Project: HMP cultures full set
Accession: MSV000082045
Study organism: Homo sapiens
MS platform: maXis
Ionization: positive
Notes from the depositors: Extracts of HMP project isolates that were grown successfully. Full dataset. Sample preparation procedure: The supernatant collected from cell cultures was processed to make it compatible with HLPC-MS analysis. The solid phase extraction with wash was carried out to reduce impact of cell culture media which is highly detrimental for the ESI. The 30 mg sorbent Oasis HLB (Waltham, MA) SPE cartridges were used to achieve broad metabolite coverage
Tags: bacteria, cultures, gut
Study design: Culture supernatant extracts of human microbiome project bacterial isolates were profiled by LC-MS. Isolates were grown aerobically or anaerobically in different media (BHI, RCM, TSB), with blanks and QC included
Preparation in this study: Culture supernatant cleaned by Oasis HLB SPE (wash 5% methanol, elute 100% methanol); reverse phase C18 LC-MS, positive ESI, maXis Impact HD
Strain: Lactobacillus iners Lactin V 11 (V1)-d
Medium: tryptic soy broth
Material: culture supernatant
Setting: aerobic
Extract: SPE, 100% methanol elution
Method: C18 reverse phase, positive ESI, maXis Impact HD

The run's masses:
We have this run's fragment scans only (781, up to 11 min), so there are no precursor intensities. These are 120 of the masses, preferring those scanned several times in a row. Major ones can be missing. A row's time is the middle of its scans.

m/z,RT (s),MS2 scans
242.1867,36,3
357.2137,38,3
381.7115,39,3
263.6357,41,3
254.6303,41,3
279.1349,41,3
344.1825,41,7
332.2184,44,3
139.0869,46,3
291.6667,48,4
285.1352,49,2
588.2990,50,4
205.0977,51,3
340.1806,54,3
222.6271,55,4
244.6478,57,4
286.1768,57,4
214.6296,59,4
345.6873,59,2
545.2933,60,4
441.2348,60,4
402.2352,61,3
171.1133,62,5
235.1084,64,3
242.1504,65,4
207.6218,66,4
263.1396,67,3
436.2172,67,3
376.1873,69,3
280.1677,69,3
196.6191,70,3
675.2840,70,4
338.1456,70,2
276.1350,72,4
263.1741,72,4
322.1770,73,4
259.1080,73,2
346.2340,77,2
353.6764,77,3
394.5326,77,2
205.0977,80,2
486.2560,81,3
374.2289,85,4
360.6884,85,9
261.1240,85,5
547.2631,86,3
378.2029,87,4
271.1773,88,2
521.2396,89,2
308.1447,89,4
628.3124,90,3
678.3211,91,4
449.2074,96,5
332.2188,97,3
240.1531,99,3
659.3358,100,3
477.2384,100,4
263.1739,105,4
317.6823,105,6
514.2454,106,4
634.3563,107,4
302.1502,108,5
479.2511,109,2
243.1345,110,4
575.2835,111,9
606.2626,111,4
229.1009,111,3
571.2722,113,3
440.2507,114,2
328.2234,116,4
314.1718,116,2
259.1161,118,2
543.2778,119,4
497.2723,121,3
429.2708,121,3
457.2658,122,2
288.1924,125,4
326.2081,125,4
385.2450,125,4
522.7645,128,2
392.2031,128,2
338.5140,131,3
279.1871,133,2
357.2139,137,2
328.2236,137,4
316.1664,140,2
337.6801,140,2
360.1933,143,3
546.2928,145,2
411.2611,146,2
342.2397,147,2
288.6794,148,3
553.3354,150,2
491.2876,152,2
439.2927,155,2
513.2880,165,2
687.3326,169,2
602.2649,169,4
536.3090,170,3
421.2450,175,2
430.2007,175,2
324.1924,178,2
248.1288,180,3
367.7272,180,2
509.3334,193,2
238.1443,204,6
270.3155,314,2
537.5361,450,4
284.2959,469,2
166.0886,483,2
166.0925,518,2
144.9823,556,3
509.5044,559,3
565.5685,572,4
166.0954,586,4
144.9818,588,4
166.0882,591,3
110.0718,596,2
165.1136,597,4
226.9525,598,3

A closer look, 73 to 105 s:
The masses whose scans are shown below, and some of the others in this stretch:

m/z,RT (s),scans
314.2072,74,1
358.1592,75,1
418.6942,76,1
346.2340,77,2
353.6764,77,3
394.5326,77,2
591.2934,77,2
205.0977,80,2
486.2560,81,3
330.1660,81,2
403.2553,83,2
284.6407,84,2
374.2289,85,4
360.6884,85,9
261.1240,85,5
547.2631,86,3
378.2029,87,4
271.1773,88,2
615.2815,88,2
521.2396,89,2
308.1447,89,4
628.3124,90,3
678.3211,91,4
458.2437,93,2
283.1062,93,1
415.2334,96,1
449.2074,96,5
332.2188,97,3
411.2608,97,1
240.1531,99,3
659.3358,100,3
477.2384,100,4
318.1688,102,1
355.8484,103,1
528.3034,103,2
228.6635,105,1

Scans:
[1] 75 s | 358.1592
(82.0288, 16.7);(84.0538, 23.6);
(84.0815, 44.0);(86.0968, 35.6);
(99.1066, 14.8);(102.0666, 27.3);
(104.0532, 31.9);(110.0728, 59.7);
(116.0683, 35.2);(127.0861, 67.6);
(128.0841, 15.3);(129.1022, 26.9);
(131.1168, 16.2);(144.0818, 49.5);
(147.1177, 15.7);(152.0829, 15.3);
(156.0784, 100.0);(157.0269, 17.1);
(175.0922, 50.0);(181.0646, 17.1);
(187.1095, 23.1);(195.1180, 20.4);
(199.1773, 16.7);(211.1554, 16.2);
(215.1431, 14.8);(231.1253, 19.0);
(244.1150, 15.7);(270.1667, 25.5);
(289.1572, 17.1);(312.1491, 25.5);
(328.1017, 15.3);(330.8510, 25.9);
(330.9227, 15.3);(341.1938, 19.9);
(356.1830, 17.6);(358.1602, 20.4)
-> Small ions: 86.0968 C5H12N+, 84.0815 C5H10N+, 82.0288 C4H4NO+. Possible markers: 86.0968 (leucine or isoleucine immonium), 84.0815 (lysine or pipecolate immonium).

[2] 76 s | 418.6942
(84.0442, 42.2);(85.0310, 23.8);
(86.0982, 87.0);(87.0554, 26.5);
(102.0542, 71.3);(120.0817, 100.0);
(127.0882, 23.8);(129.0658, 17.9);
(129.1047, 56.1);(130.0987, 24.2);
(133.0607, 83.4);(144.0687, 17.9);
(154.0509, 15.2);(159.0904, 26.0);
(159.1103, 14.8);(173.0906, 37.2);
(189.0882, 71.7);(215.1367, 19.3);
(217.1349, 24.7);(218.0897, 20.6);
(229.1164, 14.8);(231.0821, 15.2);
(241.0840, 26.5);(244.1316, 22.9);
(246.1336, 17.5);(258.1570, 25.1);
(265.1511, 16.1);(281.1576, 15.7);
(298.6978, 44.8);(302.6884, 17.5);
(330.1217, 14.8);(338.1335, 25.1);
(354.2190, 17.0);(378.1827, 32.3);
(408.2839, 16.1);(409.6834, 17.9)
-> Small ions: 102.0542 C4H8NO2+, 87.0554 C3H7N2O+, 84.0442 C4H6NO+. Possible markers: 84.0442 (glutamate or glutamine fragment).

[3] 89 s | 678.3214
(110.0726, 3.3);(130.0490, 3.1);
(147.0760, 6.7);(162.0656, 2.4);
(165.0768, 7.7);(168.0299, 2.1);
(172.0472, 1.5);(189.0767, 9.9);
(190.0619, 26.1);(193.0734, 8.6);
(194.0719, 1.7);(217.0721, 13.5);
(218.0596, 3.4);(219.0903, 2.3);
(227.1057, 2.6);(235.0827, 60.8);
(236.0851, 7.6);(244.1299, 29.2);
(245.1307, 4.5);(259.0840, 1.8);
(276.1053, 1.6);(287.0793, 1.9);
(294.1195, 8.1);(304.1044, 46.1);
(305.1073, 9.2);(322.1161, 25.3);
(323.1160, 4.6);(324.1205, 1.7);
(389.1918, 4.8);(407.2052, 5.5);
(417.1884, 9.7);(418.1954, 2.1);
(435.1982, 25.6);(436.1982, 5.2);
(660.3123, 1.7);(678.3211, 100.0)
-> Best ion formula, uncertain: C29H44N9O10+.
Peak assignments: 678.3211 C29H44N9O10+ (precursor); 235.0827 C10H11N4O3+; 227.1057 C15H15O2+; 217.0721 C10H9N4O2+; 193.0734 C10H11NO3+•; 189.0767 C9H9N4O+; 165.0768 C7H9N4O+; 147.0760 C5H11N2O3+; 130.0490 C5H8NO3+

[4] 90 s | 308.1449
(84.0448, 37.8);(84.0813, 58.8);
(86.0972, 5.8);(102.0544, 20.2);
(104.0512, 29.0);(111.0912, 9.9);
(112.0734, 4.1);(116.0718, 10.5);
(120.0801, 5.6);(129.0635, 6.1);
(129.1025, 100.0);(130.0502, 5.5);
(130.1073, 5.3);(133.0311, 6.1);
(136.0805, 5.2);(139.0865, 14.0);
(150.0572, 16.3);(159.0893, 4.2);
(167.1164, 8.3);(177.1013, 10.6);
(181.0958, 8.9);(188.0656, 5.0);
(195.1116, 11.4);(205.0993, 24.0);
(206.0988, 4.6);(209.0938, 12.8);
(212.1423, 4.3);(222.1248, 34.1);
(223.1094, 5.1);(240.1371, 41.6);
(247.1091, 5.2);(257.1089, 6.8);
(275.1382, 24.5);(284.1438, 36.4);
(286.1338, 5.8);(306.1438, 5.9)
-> Small ions: 130.0502 C5H8NO3+, 129.1025 C6H13N2O+, 120.0801 C8H10N+, 111.0912 C6H11N2+, 102.0544 C4H8NO2+, 86.0972 C5H12N+, 84.0813 C5H10N+, 84.0448 C4H6NO+. Possible markers: 84.0813 (lysine or pipecolate immonium), 84.0448 (glutamate or glutamine fragment).

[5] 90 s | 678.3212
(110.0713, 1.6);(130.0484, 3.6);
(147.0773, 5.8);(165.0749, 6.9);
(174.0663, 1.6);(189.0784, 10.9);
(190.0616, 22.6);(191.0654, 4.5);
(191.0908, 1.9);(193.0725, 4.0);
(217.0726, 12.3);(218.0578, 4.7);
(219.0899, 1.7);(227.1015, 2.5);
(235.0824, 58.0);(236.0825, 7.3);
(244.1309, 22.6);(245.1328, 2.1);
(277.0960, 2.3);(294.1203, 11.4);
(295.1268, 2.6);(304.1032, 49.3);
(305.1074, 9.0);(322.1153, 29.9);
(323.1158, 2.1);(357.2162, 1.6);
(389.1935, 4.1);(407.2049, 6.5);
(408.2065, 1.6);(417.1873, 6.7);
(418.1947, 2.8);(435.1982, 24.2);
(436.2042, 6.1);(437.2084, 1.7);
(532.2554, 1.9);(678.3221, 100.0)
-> Best ion formula, uncertain: C29H44N9O10+.
Peak assignments: 678.3221 C29H44N9O10+ (precursor); 235.0824 C10H11N4O3+; 190.0616 C9H8N3O2+; 189.0784 C11H11NO2+•; 165.0749 C6H13O5+

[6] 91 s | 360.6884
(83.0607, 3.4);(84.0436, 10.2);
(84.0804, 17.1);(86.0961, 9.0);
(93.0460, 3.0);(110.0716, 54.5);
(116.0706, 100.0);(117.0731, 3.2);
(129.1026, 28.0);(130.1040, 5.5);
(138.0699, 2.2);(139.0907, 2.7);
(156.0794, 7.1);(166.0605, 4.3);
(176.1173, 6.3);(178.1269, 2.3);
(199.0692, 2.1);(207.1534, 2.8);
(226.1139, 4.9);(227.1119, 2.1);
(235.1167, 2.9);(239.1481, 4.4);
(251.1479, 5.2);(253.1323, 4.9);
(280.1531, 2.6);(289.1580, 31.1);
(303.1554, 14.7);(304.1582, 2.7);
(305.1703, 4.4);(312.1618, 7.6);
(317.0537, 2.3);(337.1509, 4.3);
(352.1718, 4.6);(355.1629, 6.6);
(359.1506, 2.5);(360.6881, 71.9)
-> Small ions: 129.1026 C6H13N2O+, 116.0706 C5H10NO2+, 86.0961 C5H12N+, 84.0804 C5H10N+. Possible markers: 84.0804 (lysine or pipecolate immonium).

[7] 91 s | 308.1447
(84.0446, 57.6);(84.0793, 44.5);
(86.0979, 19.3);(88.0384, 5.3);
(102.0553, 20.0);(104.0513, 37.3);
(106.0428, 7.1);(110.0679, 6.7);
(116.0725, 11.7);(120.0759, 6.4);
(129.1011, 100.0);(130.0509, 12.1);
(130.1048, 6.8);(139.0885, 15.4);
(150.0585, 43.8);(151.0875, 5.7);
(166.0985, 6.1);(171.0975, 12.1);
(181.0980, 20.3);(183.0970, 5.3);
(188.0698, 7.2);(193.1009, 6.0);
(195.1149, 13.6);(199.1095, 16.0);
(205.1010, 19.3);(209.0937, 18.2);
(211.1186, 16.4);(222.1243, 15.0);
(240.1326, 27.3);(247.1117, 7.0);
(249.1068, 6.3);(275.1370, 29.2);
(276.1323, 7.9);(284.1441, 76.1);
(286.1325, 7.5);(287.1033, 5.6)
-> Small ions: 102.0553 C4H8NO2+, 88.0384 C3H6NO2+, 84.0793 C5H10N+, 84.0446 C4H6NO+. Possible markers: 84.0793 (lysine or pipecolate immonium), 84.0446 (glutamate or glutamine fragment).

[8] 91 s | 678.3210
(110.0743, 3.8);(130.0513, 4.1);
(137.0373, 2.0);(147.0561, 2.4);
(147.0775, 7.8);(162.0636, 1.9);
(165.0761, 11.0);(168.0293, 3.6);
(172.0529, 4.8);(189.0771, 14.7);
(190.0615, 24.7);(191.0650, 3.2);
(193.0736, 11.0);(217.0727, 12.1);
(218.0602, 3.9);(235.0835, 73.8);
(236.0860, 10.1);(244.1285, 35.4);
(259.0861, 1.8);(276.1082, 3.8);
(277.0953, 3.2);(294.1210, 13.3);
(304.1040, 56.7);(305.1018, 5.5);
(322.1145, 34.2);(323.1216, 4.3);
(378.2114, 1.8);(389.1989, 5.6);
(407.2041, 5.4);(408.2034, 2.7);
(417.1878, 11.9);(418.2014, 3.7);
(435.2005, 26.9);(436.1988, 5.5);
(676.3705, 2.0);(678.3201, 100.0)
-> Best ion formula, uncertain: C29H44N9O10+.
Peak assignments: 678.3201 C29H44N9O10+ (precursor); 193.0736 C10H11NO3+•; 190.0615 C9H8N3O2+; 189.0771 C9H9N4O+; 147.0775 C8H9N3+•

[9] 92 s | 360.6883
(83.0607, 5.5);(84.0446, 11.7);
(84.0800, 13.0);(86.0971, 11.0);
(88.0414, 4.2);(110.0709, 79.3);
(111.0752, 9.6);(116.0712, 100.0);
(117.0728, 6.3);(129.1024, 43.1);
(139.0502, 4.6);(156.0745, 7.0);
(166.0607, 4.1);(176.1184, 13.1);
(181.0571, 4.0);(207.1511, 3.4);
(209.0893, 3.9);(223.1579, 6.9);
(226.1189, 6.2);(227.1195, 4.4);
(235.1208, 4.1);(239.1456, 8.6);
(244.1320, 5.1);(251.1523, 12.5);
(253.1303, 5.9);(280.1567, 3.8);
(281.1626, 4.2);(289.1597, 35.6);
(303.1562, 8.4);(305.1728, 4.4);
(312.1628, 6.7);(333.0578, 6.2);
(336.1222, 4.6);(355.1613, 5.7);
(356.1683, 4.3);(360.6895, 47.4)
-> Small ions: 129.1024 C6H13N2O+, 116.0712 C5H10NO2+, 86.0971 C5H12N+, 84.0800 C5H10N+, 84.0446 C4H6NO+, 83.0607 C4H7N2+.

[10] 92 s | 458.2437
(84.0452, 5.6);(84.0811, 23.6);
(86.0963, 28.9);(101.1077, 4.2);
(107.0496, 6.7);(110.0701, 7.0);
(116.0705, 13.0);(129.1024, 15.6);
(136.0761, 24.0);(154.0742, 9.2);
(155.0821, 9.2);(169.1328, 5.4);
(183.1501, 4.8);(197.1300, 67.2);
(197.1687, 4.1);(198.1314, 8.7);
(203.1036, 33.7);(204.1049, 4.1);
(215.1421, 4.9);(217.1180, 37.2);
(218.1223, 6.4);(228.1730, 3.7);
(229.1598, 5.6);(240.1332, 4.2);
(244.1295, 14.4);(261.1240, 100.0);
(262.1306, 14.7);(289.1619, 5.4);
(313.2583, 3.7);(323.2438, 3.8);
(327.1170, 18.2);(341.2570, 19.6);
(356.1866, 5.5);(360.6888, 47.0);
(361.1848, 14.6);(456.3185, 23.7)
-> Best ion formula, uncertain: C24H33N4O5+. The selected precursor is its M+1 isotope peak.

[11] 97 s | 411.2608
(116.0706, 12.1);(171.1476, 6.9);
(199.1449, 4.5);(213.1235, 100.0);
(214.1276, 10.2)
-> [M+H]+ of C20H34N4O5; probably CC(C)C(N)C(=O)NC(C(=O)N1CCCC1C(=O)N1CCCC1C(=O)O)C(C)C or a near isomer. Class: Polypeptides.
Peak assignments: 213.1235 C10H17N2O3+; 199.1449 C10H19N2O2+; 171.1476 C9H19N2O+; 116.0706 C5H10NO2+

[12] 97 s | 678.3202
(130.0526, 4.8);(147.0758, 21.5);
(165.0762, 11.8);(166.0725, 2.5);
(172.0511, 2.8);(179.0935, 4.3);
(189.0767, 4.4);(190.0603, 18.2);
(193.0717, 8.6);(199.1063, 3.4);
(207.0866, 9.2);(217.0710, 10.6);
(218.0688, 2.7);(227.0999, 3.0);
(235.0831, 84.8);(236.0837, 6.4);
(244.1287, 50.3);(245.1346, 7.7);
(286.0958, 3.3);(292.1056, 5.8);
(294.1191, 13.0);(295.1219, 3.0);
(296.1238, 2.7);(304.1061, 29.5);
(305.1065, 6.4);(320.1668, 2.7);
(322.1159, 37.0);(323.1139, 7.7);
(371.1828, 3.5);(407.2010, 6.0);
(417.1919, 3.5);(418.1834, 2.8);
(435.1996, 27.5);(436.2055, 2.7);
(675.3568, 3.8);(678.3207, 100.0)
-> Best ion formula, uncertain: C29H44N9O10+.
Peak assignments: 678.3207 C29H44N9O10+ (precursor); 193.0717 C8H9N4O2+; 190.0603 C9H8N3O2+; 147.0758 C5H11N2O3+

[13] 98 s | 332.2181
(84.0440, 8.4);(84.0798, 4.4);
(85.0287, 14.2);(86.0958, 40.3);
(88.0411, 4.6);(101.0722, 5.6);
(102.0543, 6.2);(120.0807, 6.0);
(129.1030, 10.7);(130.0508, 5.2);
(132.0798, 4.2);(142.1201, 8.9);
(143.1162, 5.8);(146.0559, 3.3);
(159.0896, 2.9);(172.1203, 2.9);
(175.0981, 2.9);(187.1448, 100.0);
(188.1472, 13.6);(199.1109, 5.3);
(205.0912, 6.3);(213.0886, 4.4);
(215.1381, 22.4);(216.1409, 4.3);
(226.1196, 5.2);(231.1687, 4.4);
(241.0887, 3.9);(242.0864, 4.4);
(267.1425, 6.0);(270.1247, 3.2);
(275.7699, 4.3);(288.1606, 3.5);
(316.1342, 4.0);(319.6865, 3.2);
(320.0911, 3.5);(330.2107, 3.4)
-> Ion C15H30N3O5+, likely [M+H]+ of C15H29N3O5; structure open.
Peak assignments: 231.1687 C11H23N2O3+; 215.1381 C10H19N2O3+; 199.1109 C14H15O+; 187.1448 C9H19N2O2+; 132.0798 C9H10N+; 129.1030 C6H13N2O+; 120.0807 C8H10N+; 102.0543 C4H8NO2+; 86.0958 C5H12N+; 85.0287 C4H5O2+; 84.0798 C5H10N+; 84.0440 C4H6NO+

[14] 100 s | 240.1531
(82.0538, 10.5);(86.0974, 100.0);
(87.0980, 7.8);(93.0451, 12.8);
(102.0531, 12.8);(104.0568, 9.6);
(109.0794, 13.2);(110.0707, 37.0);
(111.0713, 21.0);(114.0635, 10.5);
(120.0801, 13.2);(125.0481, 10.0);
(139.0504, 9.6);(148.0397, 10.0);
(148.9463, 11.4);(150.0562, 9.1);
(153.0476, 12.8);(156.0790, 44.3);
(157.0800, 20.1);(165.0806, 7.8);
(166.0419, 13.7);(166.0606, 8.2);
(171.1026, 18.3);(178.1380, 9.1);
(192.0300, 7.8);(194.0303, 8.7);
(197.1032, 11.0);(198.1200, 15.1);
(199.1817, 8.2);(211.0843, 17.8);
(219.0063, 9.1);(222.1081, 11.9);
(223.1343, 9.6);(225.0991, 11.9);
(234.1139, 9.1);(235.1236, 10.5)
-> Small ions: 120.0801 C8H10N+, 86.0974 C5H12N+. Possible markers: 86.0974 (leucine or isoleucine immonium).

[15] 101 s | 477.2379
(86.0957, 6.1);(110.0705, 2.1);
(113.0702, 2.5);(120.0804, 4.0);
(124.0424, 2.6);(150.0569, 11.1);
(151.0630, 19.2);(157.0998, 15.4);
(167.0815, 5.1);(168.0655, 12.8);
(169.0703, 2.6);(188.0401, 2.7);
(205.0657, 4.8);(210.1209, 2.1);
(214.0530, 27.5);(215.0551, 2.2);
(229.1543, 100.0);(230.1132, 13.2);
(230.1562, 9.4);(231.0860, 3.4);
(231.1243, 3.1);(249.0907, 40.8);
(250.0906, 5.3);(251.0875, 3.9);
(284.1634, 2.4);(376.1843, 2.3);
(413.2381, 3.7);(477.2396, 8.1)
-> Ion C20H37N4O7S+, likely [M+H]+ of C20H36N4O7S; structure open. Class: Polypeptides.
Possible structures for C20H36N4O7S [M+H]+ (probability): CCC(C)C(NC(=O)C1CCCN1C(=O)C(CCS(C)=O)NC(=O)C(N)C(C)O)C(=O)O (in silico) (0.08); CC(C)CC(NC(=O)C1CCCN1C(=O)C(CCS(C)=O)NC(=O)C(N)C(C)O)C(=O)O (in silico) (0.03); something else (0.89)
Peak assignments: 477.2396 C20H37N4O7S+ (precursor); 230.1132 C9H16N3O4+; 229.1543 C11H21N2O3+; 214.0530 C9H12NO3S+; 168.0655 C8H10NO3+; 167.0815 C8H11N2O2+; 157.0998 C12H13+; 151.0630 C8H9NO2+•; 86.0957 C5H12N+

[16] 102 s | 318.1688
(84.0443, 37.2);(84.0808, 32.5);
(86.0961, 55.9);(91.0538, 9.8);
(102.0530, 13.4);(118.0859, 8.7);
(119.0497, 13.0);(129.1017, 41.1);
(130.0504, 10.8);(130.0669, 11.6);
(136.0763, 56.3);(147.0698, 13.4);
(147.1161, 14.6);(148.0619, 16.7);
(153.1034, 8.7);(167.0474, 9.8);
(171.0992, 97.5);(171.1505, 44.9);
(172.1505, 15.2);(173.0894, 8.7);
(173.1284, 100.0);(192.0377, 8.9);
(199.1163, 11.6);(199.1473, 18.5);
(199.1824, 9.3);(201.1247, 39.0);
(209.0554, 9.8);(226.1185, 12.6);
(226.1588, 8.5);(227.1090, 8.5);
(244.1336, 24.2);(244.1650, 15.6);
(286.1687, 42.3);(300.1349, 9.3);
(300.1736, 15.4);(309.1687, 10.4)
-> Best ion formula, uncertain: C18H24NO4+. This scan alone may not settle the call. Much of the strong signal is not assigned to this ion.

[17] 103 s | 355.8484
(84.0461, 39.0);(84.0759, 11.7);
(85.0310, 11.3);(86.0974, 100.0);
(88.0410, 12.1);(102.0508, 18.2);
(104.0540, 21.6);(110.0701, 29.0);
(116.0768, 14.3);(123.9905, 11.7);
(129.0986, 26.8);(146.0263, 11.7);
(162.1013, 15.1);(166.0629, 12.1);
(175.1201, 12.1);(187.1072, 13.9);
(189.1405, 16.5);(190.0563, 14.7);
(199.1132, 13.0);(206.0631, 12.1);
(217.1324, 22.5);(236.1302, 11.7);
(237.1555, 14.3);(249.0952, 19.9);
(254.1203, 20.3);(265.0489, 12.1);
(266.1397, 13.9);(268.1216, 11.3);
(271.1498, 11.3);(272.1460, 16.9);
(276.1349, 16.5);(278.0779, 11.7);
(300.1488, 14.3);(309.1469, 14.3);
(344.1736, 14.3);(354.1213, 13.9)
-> Best ion formula, uncertain: C10H2BrCl2NNaO3+. Much of the strong signal is not assigned to this ion.

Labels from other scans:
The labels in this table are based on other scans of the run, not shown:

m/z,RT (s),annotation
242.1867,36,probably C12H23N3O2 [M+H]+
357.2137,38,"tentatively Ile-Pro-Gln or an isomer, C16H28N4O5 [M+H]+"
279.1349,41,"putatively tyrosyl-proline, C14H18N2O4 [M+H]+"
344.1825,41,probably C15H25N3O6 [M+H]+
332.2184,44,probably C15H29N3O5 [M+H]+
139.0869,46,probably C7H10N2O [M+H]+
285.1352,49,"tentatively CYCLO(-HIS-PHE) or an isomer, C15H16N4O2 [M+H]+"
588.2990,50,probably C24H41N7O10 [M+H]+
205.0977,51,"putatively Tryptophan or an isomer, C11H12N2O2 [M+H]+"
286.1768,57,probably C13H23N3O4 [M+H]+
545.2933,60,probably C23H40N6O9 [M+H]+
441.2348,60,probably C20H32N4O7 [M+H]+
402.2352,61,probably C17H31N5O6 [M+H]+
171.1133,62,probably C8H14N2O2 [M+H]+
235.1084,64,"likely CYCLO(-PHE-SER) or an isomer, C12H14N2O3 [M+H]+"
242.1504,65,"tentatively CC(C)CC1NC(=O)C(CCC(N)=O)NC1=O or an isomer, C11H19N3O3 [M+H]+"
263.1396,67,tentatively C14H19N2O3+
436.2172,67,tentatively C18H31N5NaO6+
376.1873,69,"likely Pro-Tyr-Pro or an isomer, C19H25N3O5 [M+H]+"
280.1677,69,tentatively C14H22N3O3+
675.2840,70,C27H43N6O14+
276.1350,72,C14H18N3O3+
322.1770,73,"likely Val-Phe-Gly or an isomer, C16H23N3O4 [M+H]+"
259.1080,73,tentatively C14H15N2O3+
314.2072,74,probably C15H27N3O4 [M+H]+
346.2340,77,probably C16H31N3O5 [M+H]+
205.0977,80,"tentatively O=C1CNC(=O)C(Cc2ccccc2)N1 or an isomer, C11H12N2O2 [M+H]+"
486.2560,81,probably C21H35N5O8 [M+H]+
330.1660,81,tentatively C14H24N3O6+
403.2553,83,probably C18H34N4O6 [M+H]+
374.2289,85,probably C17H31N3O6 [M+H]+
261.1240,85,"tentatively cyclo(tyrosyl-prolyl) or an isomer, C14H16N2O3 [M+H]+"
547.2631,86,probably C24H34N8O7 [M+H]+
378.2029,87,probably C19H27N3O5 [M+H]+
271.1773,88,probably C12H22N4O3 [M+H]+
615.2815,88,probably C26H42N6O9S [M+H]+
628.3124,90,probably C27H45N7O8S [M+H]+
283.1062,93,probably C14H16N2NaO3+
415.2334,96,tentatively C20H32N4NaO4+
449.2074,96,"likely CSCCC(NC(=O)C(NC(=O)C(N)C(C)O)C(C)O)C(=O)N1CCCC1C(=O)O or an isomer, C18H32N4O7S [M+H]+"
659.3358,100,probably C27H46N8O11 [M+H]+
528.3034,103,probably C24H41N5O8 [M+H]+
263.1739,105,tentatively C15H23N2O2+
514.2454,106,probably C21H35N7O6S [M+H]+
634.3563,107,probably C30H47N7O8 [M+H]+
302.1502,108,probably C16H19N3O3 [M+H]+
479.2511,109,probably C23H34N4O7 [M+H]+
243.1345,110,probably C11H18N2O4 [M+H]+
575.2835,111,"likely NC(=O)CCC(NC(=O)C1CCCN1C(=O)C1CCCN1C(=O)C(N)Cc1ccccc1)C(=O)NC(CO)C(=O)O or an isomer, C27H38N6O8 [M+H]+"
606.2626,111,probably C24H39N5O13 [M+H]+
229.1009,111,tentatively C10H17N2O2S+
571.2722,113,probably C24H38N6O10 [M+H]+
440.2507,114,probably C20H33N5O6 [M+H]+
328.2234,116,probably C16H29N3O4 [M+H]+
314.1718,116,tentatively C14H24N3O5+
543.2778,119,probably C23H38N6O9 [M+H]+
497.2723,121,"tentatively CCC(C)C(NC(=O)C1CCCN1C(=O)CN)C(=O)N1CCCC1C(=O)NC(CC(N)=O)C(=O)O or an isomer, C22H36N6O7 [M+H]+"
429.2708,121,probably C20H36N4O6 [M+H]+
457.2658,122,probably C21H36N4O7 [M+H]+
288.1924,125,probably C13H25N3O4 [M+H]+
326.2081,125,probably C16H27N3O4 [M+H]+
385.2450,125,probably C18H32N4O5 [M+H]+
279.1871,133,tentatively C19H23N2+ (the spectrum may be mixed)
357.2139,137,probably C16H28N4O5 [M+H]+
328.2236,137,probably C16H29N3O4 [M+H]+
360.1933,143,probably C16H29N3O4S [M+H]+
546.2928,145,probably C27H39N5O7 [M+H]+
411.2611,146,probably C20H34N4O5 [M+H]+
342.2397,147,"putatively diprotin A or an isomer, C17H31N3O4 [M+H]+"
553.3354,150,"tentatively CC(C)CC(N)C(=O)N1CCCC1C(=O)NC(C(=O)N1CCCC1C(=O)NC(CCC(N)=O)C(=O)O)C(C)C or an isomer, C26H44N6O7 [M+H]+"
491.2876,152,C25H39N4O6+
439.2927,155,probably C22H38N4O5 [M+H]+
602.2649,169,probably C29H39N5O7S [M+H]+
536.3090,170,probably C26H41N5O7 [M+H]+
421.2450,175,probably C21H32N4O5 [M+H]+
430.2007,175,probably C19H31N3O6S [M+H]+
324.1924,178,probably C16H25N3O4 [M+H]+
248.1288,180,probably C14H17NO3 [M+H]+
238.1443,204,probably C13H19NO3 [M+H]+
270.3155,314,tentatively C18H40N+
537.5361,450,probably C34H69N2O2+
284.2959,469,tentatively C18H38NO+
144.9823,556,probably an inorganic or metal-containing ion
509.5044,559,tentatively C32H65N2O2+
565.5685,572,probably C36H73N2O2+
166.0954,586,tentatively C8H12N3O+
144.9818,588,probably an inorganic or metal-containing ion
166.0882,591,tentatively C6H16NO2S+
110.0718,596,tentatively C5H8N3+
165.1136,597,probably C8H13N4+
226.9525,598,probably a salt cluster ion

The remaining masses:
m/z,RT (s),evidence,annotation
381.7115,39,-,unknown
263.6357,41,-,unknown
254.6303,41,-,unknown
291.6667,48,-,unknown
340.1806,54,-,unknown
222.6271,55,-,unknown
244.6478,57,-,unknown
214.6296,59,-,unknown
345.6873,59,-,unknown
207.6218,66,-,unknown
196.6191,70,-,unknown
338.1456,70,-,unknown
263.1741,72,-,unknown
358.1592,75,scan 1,unknown
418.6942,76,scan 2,unknown
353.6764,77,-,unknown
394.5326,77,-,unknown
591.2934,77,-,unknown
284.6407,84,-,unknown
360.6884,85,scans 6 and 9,unknown
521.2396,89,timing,probably [2M+H]+ of the molecule that gives 261.1240 (tentatively cyclo(tyrosyl-prolyl) or an isomer)
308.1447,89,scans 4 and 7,unknown
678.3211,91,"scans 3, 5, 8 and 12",tentatively C29H44N9O10+
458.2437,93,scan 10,perhaps an isotope peak of C24H33N4O5+
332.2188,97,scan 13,probably C15H29N3O5 [M+H]+
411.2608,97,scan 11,"likely CC(C)C(N)C(=O)NC(C(=O)N1CCCC1C(=O)N1CCCC1C(=O)O)C(C)C or an isomer, C20H34N4O5 [M+H]+"
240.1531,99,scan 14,unknown
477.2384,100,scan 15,probably C20H36N4O7S [M+H]+
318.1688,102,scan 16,tentatively C18H24NO4+ (the spectrum may be mixed)
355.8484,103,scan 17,tentatively C10H2BrCl2NNaO3+ (the spectrum may be mixed)
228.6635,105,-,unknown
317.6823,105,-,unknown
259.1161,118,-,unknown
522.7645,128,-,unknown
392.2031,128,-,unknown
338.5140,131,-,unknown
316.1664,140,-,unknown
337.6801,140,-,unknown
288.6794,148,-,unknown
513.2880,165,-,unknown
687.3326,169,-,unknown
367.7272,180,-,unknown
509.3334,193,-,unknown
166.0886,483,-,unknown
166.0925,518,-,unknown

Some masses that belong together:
- At 85 s, 2 masses probably come from one molecule, tentatively cyclo(tyrosyl-prolyl) or an isomer (C14H16N2O3): 261.1240 [M+H]+ and 521.2396 [2M+H]+.